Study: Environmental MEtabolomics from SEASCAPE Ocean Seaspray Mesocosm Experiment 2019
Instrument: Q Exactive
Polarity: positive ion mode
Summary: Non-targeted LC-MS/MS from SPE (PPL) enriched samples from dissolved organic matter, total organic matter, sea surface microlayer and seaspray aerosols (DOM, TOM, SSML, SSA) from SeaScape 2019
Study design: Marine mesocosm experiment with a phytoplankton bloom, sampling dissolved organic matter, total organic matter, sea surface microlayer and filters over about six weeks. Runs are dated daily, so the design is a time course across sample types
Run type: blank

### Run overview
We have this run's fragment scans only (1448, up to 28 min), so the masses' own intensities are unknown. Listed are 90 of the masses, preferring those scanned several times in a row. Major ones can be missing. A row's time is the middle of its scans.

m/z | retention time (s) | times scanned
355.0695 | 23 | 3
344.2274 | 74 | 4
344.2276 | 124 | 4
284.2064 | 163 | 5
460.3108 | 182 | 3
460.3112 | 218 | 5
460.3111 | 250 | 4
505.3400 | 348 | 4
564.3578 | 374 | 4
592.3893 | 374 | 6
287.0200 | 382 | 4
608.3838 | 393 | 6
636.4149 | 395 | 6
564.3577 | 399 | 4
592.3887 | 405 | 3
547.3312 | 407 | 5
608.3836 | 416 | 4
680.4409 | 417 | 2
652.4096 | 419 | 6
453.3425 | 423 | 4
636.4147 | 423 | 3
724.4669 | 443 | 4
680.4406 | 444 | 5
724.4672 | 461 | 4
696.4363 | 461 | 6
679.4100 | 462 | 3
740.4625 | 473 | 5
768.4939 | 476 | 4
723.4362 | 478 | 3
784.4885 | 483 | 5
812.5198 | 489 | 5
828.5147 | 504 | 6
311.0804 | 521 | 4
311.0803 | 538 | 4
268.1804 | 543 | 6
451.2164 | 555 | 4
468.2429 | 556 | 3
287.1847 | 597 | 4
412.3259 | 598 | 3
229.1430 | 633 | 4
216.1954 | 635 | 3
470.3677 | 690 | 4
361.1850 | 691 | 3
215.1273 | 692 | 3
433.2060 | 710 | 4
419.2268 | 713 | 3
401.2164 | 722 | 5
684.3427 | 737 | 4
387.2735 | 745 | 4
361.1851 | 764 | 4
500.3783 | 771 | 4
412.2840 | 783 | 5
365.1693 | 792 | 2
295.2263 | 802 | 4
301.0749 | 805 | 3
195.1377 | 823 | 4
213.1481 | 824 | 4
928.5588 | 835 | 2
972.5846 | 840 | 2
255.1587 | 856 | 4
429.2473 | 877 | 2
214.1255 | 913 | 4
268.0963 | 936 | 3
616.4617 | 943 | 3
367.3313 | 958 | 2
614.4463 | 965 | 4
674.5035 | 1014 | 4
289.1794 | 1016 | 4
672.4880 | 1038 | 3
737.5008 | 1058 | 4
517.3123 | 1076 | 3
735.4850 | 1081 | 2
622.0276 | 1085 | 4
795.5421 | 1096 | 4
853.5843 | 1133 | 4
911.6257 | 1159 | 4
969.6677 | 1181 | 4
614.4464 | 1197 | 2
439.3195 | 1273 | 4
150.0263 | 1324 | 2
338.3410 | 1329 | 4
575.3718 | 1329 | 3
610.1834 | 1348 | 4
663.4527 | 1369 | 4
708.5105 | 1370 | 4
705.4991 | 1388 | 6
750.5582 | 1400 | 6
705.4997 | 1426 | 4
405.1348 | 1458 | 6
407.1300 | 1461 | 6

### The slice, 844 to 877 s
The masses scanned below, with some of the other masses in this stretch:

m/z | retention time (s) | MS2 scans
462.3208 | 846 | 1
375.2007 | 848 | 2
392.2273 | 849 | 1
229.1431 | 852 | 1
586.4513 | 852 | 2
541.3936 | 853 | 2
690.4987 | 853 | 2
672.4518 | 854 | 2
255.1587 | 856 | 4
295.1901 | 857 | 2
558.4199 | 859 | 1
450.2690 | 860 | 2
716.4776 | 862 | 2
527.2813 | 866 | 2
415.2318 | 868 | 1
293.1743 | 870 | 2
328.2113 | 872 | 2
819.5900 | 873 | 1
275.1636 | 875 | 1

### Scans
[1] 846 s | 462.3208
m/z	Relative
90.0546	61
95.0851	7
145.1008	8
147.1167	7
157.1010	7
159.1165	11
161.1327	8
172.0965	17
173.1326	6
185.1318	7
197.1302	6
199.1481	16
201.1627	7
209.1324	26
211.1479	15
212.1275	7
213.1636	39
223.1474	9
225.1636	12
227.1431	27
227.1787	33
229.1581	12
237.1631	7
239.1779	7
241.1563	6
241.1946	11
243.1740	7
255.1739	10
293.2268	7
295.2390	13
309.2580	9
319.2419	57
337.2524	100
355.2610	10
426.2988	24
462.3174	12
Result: Composition C27H44NO5+; not identified further. Likely class: Steroids and steroid derivatives.
Peak assignments: 90.0546 C3H8NO2+; 95.0851 C7H11+; 145.1008 C11H13+; 147.1167 C11H15+; 157.1010 C12H13+; 159.1165 C12H15+; 161.1327 C12H17+; 172.0965 C8H14NO3+; 173.1326 C13H17+; 185.1318 C14H17+; 199.1481 C15H19+; 201.1627 C15H21+; 209.1324 C16H17+; 211.1479 C16H19+; 212.1275 C11H18NO3+; 213.1636 C16H21+; 223.1474 C17H19+; 225.1636 C17H21+; 227.1431 C16H19O+; 227.1787 C17H23+; 229.1581 C16H21O+; 237.1631 C18H21+; 239.1779 C18H23+; 241.1946 C18H25+; 243.1740 C17H23O+; 255.1739 C18H23O+; 309.2580 C23H33+; 319.2419 C24H31+; 337.2524 C24H33O+; 426.2988 C27H40NO3+ (loss of 2 H2O); 462.3174 C27H44NO5+ precursor

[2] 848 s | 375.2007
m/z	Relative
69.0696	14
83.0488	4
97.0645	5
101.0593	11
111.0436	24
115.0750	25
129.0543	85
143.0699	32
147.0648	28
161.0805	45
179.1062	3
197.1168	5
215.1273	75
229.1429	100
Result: Composition C18H31O8+; not identified further.
Peak assignments: 69.0696 C5H9+; 83.0488 C5H7O+; 97.0645 C6H9O+; 101.0593 C5H9O2+; 111.0436 C6H7O2+; 115.0750 C6H11O2+; 129.0543 C6H9O3+; 143.0699 C7H11O3+; 147.0648 C6H11O4+; 161.0805 C7H13O4+; 197.1168 C11H17O3+; 215.1273 C11H19O4+; 229.1429 C12H21O4+

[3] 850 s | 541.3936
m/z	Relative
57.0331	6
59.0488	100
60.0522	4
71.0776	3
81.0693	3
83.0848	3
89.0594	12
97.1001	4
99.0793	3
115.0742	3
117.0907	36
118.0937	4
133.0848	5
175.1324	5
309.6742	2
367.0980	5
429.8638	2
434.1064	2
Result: Putatively PPG (9) (C27H56O10, [M+H]+): CC(O)COC(C)COC(C)COC(C)COC(C)COC(C)COC(C)COC(C)COC(C)CO.
Peak assignments: 57.0331 C3H5O+; 59.0488 C3H7O+; 99.0793 C6H11O+; 115.0742 C6H11O2+; 117.0907 C6H13O2+; 175.1324 C9H19O3+

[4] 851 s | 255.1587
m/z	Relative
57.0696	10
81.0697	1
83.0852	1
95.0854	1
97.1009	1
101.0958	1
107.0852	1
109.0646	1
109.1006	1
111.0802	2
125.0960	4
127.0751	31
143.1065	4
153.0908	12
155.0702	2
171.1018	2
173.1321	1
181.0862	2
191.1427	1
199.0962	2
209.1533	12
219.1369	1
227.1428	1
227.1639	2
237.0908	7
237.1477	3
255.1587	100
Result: Ion C14H23O4+, likely [M+H]+ of C14H22O4; structure open.
Peak assignments: 57.0696 C4H9+; 83.0852 C6H11+; 109.0646 C7H9O+; 111.0802 C7H11O+; 125.0960 C8H13O+; 127.0751 C7H11O2+; 143.1065 C8H15O2+; 153.0908 C9H13O2+; 155.0702 C8H11O3+; 171.1018 C9H15O3+ (loss of C5H8O); 181.0862 C10H13O3+ (loss of C4H10O); 199.0962 C10H15O4+ (loss of C4H8); 209.1533 C13H21O2+ (loss of CH2O2); 227.1639 C13H23O3+ (loss of CO); 237.1477 C14H21O3+ (loss of H2O); 255.1587 C14H23O4+ precursor

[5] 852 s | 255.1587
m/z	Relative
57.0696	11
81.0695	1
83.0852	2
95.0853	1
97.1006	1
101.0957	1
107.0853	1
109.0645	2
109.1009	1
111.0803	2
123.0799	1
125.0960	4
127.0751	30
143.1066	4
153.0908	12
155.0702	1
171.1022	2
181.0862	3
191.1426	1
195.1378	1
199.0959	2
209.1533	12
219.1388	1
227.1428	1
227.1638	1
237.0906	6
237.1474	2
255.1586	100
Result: Ion C14H23O4+, likely [M+H]+ of C14H22O4; structure open.
Peak assignments: 57.0696 C4H9+; 83.0852 C6H11+; 109.0645 C7H9O+; 109.1009 C8H13+; 111.0803 C7H11O+; 125.0960 C8H13O+; 127.0751 C7H11O2+; 143.1066 C8H15O2+; 153.0908 C9H13O2+; 171.1022 C9H15O3+ (loss of C5H8O); 181.0862 C10H13O3+ (loss of C4H10O); 199.0959 C10H15O4+ (loss of C4H8); 209.1533 C13H21O2+ (loss of CH2O2); 227.1638 C13H23O3+ (loss of CO); 237.1474 C14H21O3+ (loss of H2O); 255.1586 C14H23O4+ precursor

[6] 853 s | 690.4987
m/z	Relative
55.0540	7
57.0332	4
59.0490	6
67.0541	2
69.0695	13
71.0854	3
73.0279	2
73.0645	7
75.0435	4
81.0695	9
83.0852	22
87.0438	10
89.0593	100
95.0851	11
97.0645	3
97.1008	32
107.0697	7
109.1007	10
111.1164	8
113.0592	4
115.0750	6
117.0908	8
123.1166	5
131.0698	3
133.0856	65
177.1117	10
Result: Ion C33H72NO13+, likely [M+NH4]+ of C33H68O13; structure open. Likely class: Organooxygen compounds.
Peak assignments: 55.0540 C4H7+; 59.0490 C3H7O+; 69.0695 C5H9+; 73.0645 C4H9O+; 81.0695 C6H9+; 83.0852 C6H11+; 87.0438 C4H7O2+; 89.0593 C4H9O2+; 95.0851 C7H11+; 97.1008 C7H13+; 107.0697 C4H11O3+; 109.1007 C8H13+; 111.1164 C8H15+; 113.0592 C6H9O2+; 115.0750 C6H11O2+; 117.0908 C6H13O2+; 123.1166 C9H15+; 133.0856 C6H13O3+; 177.1117 C8H17O4+
Chance of each structure for C33H68O13 [M+NH4]+: 11% OCCCCCCCCCCCOCCOCCOCCOCCOCCOCCOCCOCCOCCOCCOCCO (in silico); 89% something else

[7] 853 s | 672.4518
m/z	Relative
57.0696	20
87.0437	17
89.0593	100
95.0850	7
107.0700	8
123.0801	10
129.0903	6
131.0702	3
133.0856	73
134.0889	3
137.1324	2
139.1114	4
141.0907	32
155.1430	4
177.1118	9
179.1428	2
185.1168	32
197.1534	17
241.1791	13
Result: Ion formula probably C32H66NO13+. The call may need more than this one scan.
Peak assignments: 57.0696 C4H9+; 87.0437 C4H7O2+; 89.0593 C4H9O2+; 95.0850 C7H11+; 107.0700 C4H11O3+; 123.0801 C8H11O+; 129.0903 C7H13O2+; 133.0856 C6H13O3+; 141.0907 C8H13O2+; 155.1430 C10H19O+; 177.1118 C8H17O4+; 185.1168 C10H17O3+; 197.1534 C12H21O2+; 241.1791 C14H25O3+

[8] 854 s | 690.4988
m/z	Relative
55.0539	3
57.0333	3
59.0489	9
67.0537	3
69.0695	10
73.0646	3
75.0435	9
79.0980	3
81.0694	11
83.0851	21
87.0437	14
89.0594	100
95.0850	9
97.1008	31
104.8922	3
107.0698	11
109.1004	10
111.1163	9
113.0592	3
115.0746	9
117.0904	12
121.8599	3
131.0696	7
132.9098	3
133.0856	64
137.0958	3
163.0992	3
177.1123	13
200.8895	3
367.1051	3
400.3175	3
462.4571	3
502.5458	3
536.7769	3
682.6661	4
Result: Ion C33H72NO13+, likely [M+NH4]+ of C33H68O13; structure open.
Peak assignments: 59.0489 C3H7O+; 69.0695 C5H9+; 75.0435 C3H7O2+; 81.0694 C6H9+; 83.0851 C6H11+; 87.0437 C4H7O2+; 89.0594 C4H9O2+; 95.0850 C7H11+; 97.1008 C7H13+; 107.0698 C4H11O3+; 109.1004 C8H13+; 111.1163 C8H15+; 115.0746 C6H11O2+; 117.0904 C6H13O2+; 131.0696 C6H11O3+; 133.0856 C6H13O3+; 177.1123 C8H17O4+
Chance of each structure for C33H68O13 [M+NH4]+: 11% OCCCCCCCCCCCOCCOCCOCCOCCOCCOCCOCCOCCOCCOCCOCCO (in silico); 89% something else

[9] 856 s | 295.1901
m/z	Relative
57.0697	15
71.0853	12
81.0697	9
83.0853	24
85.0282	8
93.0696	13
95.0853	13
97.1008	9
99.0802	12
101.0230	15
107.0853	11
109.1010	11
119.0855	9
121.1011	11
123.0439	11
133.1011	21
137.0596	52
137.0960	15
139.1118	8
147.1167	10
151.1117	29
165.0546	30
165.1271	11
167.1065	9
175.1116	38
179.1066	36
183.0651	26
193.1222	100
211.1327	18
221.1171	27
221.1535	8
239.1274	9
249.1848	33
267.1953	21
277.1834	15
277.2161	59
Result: Composition C17H27O4+; not identified further.
Peak assignments: 57.0697 C4H9+; 71.0853 C5H11+; 81.0697 C6H9+; 83.0853 C6H11+; 85.0282 C4H5O2+; 93.0696 C7H9+; 95.0853 C7H11+; 97.1008 C7H13+; 99.0802 C6H11O+; 101.0230 C4H5O3+; 107.0853 C8H11+; 109.1010 C8H13+; 119.0855 C9H11+; 121.1011 C9H13+; 123.0439 C7H7O2+; 133.1011 C10H13+; 137.0596 C8H9O2+; 137.0960 C9H13O+; 139.1118 C9H15O+; 147.1167 C11H15+; 151.1117 C10H15O+; 165.0546 C9H9O3+; 165.1271 C11H17O+; 167.1065 C10H15O2+; 175.1116 C12H15O+; 179.1066 C11H15O2+; 183.0651 C9H11O4+; 193.1222 C12H17O2+; 211.1327 C12H19O3+ (loss of C5H8O); 221.1171 C13H17O3+ (loss of C4H10O); 221.1535 C14H21O2+ (loss of C3H6O2); 239.1274 C13H19O4+ (loss of C4H8); 249.1848 C16H25O2+ (loss of CH2O2); 267.1953 C16H27O3+ (loss of CO)

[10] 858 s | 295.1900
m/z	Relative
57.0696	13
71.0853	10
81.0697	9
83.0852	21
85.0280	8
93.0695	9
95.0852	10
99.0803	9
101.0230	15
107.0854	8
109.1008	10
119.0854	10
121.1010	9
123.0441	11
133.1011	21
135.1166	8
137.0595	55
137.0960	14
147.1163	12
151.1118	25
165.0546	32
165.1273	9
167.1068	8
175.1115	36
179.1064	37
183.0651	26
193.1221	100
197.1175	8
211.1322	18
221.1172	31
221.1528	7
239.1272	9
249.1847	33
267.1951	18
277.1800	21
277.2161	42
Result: Composition C17H27O4+; not identified further.
Peak assignments: 57.0696 C4H9+; 71.0853 C5H11+; 81.0697 C6H9+; 83.0852 C6H11+; 85.0280 C4H5O2+; 93.0695 C7H9+; 95.0852 C7H11+; 99.0803 C6H11O+; 101.0230 C4H5O3+; 107.0854 C8H11+; 109.1008 C8H13+; 119.0854 C9H11+; 121.1010 C9H13+; 123.0441 C7H7O2+; 133.1011 C10H13+; 135.1166 C10H15+; 137.0595 C8H9O2+; 137.0960 C9H13O+; 147.1163 C11H15+; 151.1118 C10H15O+; 165.0546 C9H9O3+; 165.1273 C11H17O+; 167.1068 C10H15O2+; 175.1115 C12H15O+; 179.1064 C11H15O2+; 183.0651 C9H11O4+; 193.1221 C12H17O2+; 197.1175 C11H17O3+ (loss of C6H10O); 211.1322 C12H19O3+ (loss of C5H8O); 221.1172 C13H17O3+ (loss of C4H10O); 221.1528 C14H21O2+ (loss of C3H6O2); 239.1272 C13H19O4+ (loss of C4H8); 249.1847 C16H25O2+ (loss of CH2O2); 267.1951 C16H27O3+ (loss of CO); 277.1800 C17H25O3+ (loss of H2O)

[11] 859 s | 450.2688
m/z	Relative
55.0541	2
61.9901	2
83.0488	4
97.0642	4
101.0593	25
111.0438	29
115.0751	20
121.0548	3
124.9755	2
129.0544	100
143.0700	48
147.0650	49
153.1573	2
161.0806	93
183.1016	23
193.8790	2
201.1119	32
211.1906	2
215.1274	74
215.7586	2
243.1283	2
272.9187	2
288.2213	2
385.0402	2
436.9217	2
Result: Ion C21H40NO9+, likely [M+NH4]+ of C21H36O9; structure open.
Peak assignments: 83.0488 C5H7O+; 97.0642 C6H9O+; 101.0593 C5H9O2+; 111.0438 C6H7O2+; 115.0751 C6H11O2+; 129.0544 C6H9O3+; 143.0700 C7H11O3+; 147.0650 C6H11O4+; 161.0806 C7H13O4+; 183.1016 C10H15O3+; 201.1119 C10H17O4+; 215.1274 C11H19O4+

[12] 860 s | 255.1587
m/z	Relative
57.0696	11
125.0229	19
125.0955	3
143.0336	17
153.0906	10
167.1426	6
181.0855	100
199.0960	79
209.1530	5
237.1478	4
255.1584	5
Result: Ion C14H23O4+, likely [M+H]+ of C14H22O4; structure open.
Peak assignments: 57.0696 C4H9+; 125.0229 C6H5O3+; 143.0336 C6H7O4+; 153.0906 C9H13O2+; 167.1426 C11H19O+ (loss of C3H4O3); 181.0855 C10H13O3+ (loss of C4H10O); 199.0960 C10H15O4+ (loss of C4H8); 209.1530 C13H21O2+ (loss of CH2O2); 255.1584 C14H23O4+ precursor
Chance of each structure for C14H22O4 [M+H]+: 6% dibutyl hex-3-ynedioate, CCCCOC(=O)CC#CCC(=O)OCCCC; 5% dibutyl 2,3-dimethylidenebutanedioate, C=C(C(=C)C(=O)OCCCC)C(=O)OCCCC; 89% something else

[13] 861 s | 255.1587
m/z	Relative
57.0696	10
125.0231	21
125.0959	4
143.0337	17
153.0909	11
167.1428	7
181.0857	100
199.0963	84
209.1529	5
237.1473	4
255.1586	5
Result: Ion C14H23O4+, likely [M+H]+ of C14H22O4; structure open.
Peak assignments: 57.0696 C4H9+; 125.0231 C6H5O3+; 125.0959 C8H13O+; 143.0337 C6H7O4+; 153.0909 C9H13O2+; 167.1428 C11H19O+ (loss of C3H4O3); 181.0857 C10H13O3+ (loss of C4H10O); 199.0963 C10H15O4+ (loss of C4H8); 209.1529 C13H21O2+ (loss of CH2O2); 255.1586 C14H23O4+ precursor
Chance of each structure for C14H22O4 [M+H]+: 6% dibutyl hex-3-ynedioate, CCCCOC(=O)CC#CCC(=O)OCCCC; 5% dibutyl 2,3-dimethylidenebutanedioate, C=C(C(=C)C(=O)OCCCC)C(=O)OCCCC; 89% something else

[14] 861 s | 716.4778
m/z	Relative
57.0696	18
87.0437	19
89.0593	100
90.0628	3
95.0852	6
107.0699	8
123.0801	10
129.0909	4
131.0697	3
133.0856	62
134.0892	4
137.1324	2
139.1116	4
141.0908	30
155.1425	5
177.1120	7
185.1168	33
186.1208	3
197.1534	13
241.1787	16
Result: Candidate ion formulas, none certain: C34H70NO14+, score 0.61. Top candidate: [M+NH4]+ of C34H66O14. Assuming C34H70NO14+: peaks explained: 241.1787 C14H25O3+, 197.1534 C12H21O2+, 185.1168 C10H17O3+, 177.1120 C8H17O4+, 155.1425 C10H19O+, 141.0908 C8H13O2+, 133.0856 C6H13O3+, 129.0909 C7H13O2+, 123.0801 C8H11O+, 107.0699 C4H11O3+, 95.0852 C7H11+, 89.0593 C4H9O2+, 87.0437 C4H7O2+, 57.0696 C4H9+.

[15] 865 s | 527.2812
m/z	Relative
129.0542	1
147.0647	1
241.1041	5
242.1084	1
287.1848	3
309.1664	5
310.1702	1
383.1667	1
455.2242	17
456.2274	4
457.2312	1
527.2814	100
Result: Ion C25H44NaO10+, likely [M+Na]+ of C25H44O10; structure open.
Peak assignments: 129.0542 C6H9O3+; 147.0647 C6H11O4+; 241.1041 C10H18NaO5+; 287.1848 C15H27O5+; 309.1664 C15H26NaO5+; 383.1667 C17H28NaO8+; 455.2242 C21H36NaO9+ (loss of C4H8O); 527.2814 C25H44NaO10+ precursor
Chance of each structure for C25H44O10 [M+Na]+: 9% CCC(O)COC(=O)CCCCC(=O)OCC(C)(C)COC(=O)CCCCC(=O)OCC(O)CC (in silico); 3% CC(C)(COC(=O)CCCCC(=O)OCCCCO)COC(=O)CCCCC(=O)OCCCCO (in silico); 88% something else

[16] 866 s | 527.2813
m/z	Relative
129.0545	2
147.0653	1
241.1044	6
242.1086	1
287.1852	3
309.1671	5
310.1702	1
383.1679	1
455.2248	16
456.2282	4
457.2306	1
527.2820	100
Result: Ion C25H44NaO10+, likely [M+Na]+ of C25H44O10; structure open.
Peak assignments: 129.0545 C6H9O3+; 147.0653 C6H11O4+; 241.1044 C10H18NaO5+; 287.1852 C15H27O5+; 309.1671 C15H26NaO5+; 383.1679 C17H28NaO8+; 455.2248 C21H36NaO9+ (loss of C4H8O); 527.2820 C25H44NaO10+ precursor
Chance of each structure for C25H44O10 [M+Na]+: 9% CCC(O)COC(=O)CCCCC(=O)OCC(C)(C)COC(=O)CCCCC(=O)OCC(O)CC (in silico); 3% CC(C)(COC(=O)CCCCC(=O)OCCCCO)COC(=O)CCCCC(=O)OCCCCO (in silico); 88% something else

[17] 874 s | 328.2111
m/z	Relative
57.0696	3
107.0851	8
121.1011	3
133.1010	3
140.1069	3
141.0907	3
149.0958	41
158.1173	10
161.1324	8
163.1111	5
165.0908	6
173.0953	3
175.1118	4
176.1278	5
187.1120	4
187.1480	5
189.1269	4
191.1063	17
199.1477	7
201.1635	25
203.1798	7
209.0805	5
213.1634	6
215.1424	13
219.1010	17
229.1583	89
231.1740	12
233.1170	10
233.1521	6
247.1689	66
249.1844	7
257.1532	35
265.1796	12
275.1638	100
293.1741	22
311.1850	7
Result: Composition C17H30NO5+; not identified further.
Peak assignments: 107.0851 C8H11+; 149.0958 C10H13O+; 158.1173 C8H16NO2+; 161.1324 C12H17+; 163.1111 C11H15O+; 165.0908 C10H13O2+; 176.1278 C8H18NO3+; 187.1480 C14H19+; 199.1477 C15H19+; 201.1635 C15H21+; 203.1798 C15H23+; 213.1634 C16H21+; 215.1424 C15H19O+; 229.1583 C16H21O+; 231.1740 C16H23O+; 233.1170 C14H17O3+; 233.1521 C15H21O2+; 247.1689 C16H23O2+; 249.1844 C16H25O2+ (loss of CH5NO3); 257.1532 C17H21O2+; 265.1796 C16H25O3+ (loss of CH5NO2); 275.1638 C17H23O3+ (loss of 2 H2O + NH3); 293.1741 C17H25O4+ (loss of H2O + NH3); 311.1850 C17H27O5+ (loss of NH3)

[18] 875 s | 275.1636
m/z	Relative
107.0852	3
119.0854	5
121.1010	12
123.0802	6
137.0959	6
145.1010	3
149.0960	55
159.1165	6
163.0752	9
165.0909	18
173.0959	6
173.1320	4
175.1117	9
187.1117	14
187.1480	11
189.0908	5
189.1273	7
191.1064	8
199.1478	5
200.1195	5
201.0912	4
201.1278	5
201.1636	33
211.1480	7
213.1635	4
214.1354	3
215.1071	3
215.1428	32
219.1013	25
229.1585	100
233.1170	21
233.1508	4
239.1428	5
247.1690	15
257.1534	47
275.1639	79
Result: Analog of Terrecyclic Acid (C=C1C(=O)CC2C3CCC(C(=O)O)C12CC3(C)C); mass difference +26.0157, +C2H2. Ion C17H23O3+, neutral C17H22O3. Most simply C2H2 more (two carbons and a double bond), position undetermined. The scaffold is a hypothesis.
Peak assignments: 107.0852 C8H11+; 119.0854 C9H11+; 121.1010 C9H13+; 123.0802 C8H11O+; 145.1010 C11H13+; 149.0960 C10H13O+; 159.1165 C12H15+; 165.0909 C10H13O2+; 173.0959 C12H13O+; 173.1320 C13H17+; 175.1117 C12H15O+; 187.1117 C13H15O+ (loss of C4H8O2); 187.1480 C14H19+ (loss of C3H4O3); 189.1273 C13H17O+ (loss of C4H6O2); 191.1064 C12H15O2+ (loss of C5H8O); 201.0912 C13H13O2+ (loss of C4H10O); 201.1278 C14H17O+ (loss of C3H6O2); 201.1636 C15H21+ (loss of C2H2O3); 211.1480 C16H19+ (loss of CH2O2 + H2O); 213.1635 C16H21+ (loss of CH2O3); 215.1428 C15H19O+ (loss of C2H4O2); 219.1013 C13H15O3+ (loss of C4H8); 229.1585 C16H21O+ (loss of CH2O2); 239.1428 C17H19O+ (loss of 2 H2O); 247.1690 C16H23O2+ (loss of CO); 257.1534 C17H21O2+ (loss of H2O); 275.1639 C17H23O3+ precursor

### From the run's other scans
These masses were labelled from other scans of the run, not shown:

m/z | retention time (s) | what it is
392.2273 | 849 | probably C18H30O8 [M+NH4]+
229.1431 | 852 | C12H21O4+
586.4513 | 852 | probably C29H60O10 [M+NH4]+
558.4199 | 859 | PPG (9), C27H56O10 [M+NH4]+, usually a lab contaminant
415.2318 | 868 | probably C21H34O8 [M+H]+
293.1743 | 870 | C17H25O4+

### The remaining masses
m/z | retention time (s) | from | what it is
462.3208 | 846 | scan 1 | C27H44NO5+
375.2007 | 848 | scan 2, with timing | probably [M+H]+ of the molecule that gives 392.2273 (C18H30O8)
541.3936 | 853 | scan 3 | putatively PPG (9), C27H56O10 [M+H]+, usually a lab contaminant
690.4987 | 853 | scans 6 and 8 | probably C33H68O13 [M+NH4]+
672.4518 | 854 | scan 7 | tentatively C32H66NO13+
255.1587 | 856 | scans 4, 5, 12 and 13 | probably C14H22O4 [M+H]+
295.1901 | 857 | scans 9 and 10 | C17H27O4+
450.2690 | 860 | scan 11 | probably C21H36O9 [M+NH4]+
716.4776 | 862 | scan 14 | unknown
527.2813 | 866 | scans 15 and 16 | probably C25H44O10 [M+Na]+
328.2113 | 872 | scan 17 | C17H30NO5+
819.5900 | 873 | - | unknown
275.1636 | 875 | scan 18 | C17H23O3+

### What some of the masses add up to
- At 849 s, 2 masses probably come from one molecule, C18H30O8: 392.2273 [M+NH4]+ and 375.2007 [M+H]+.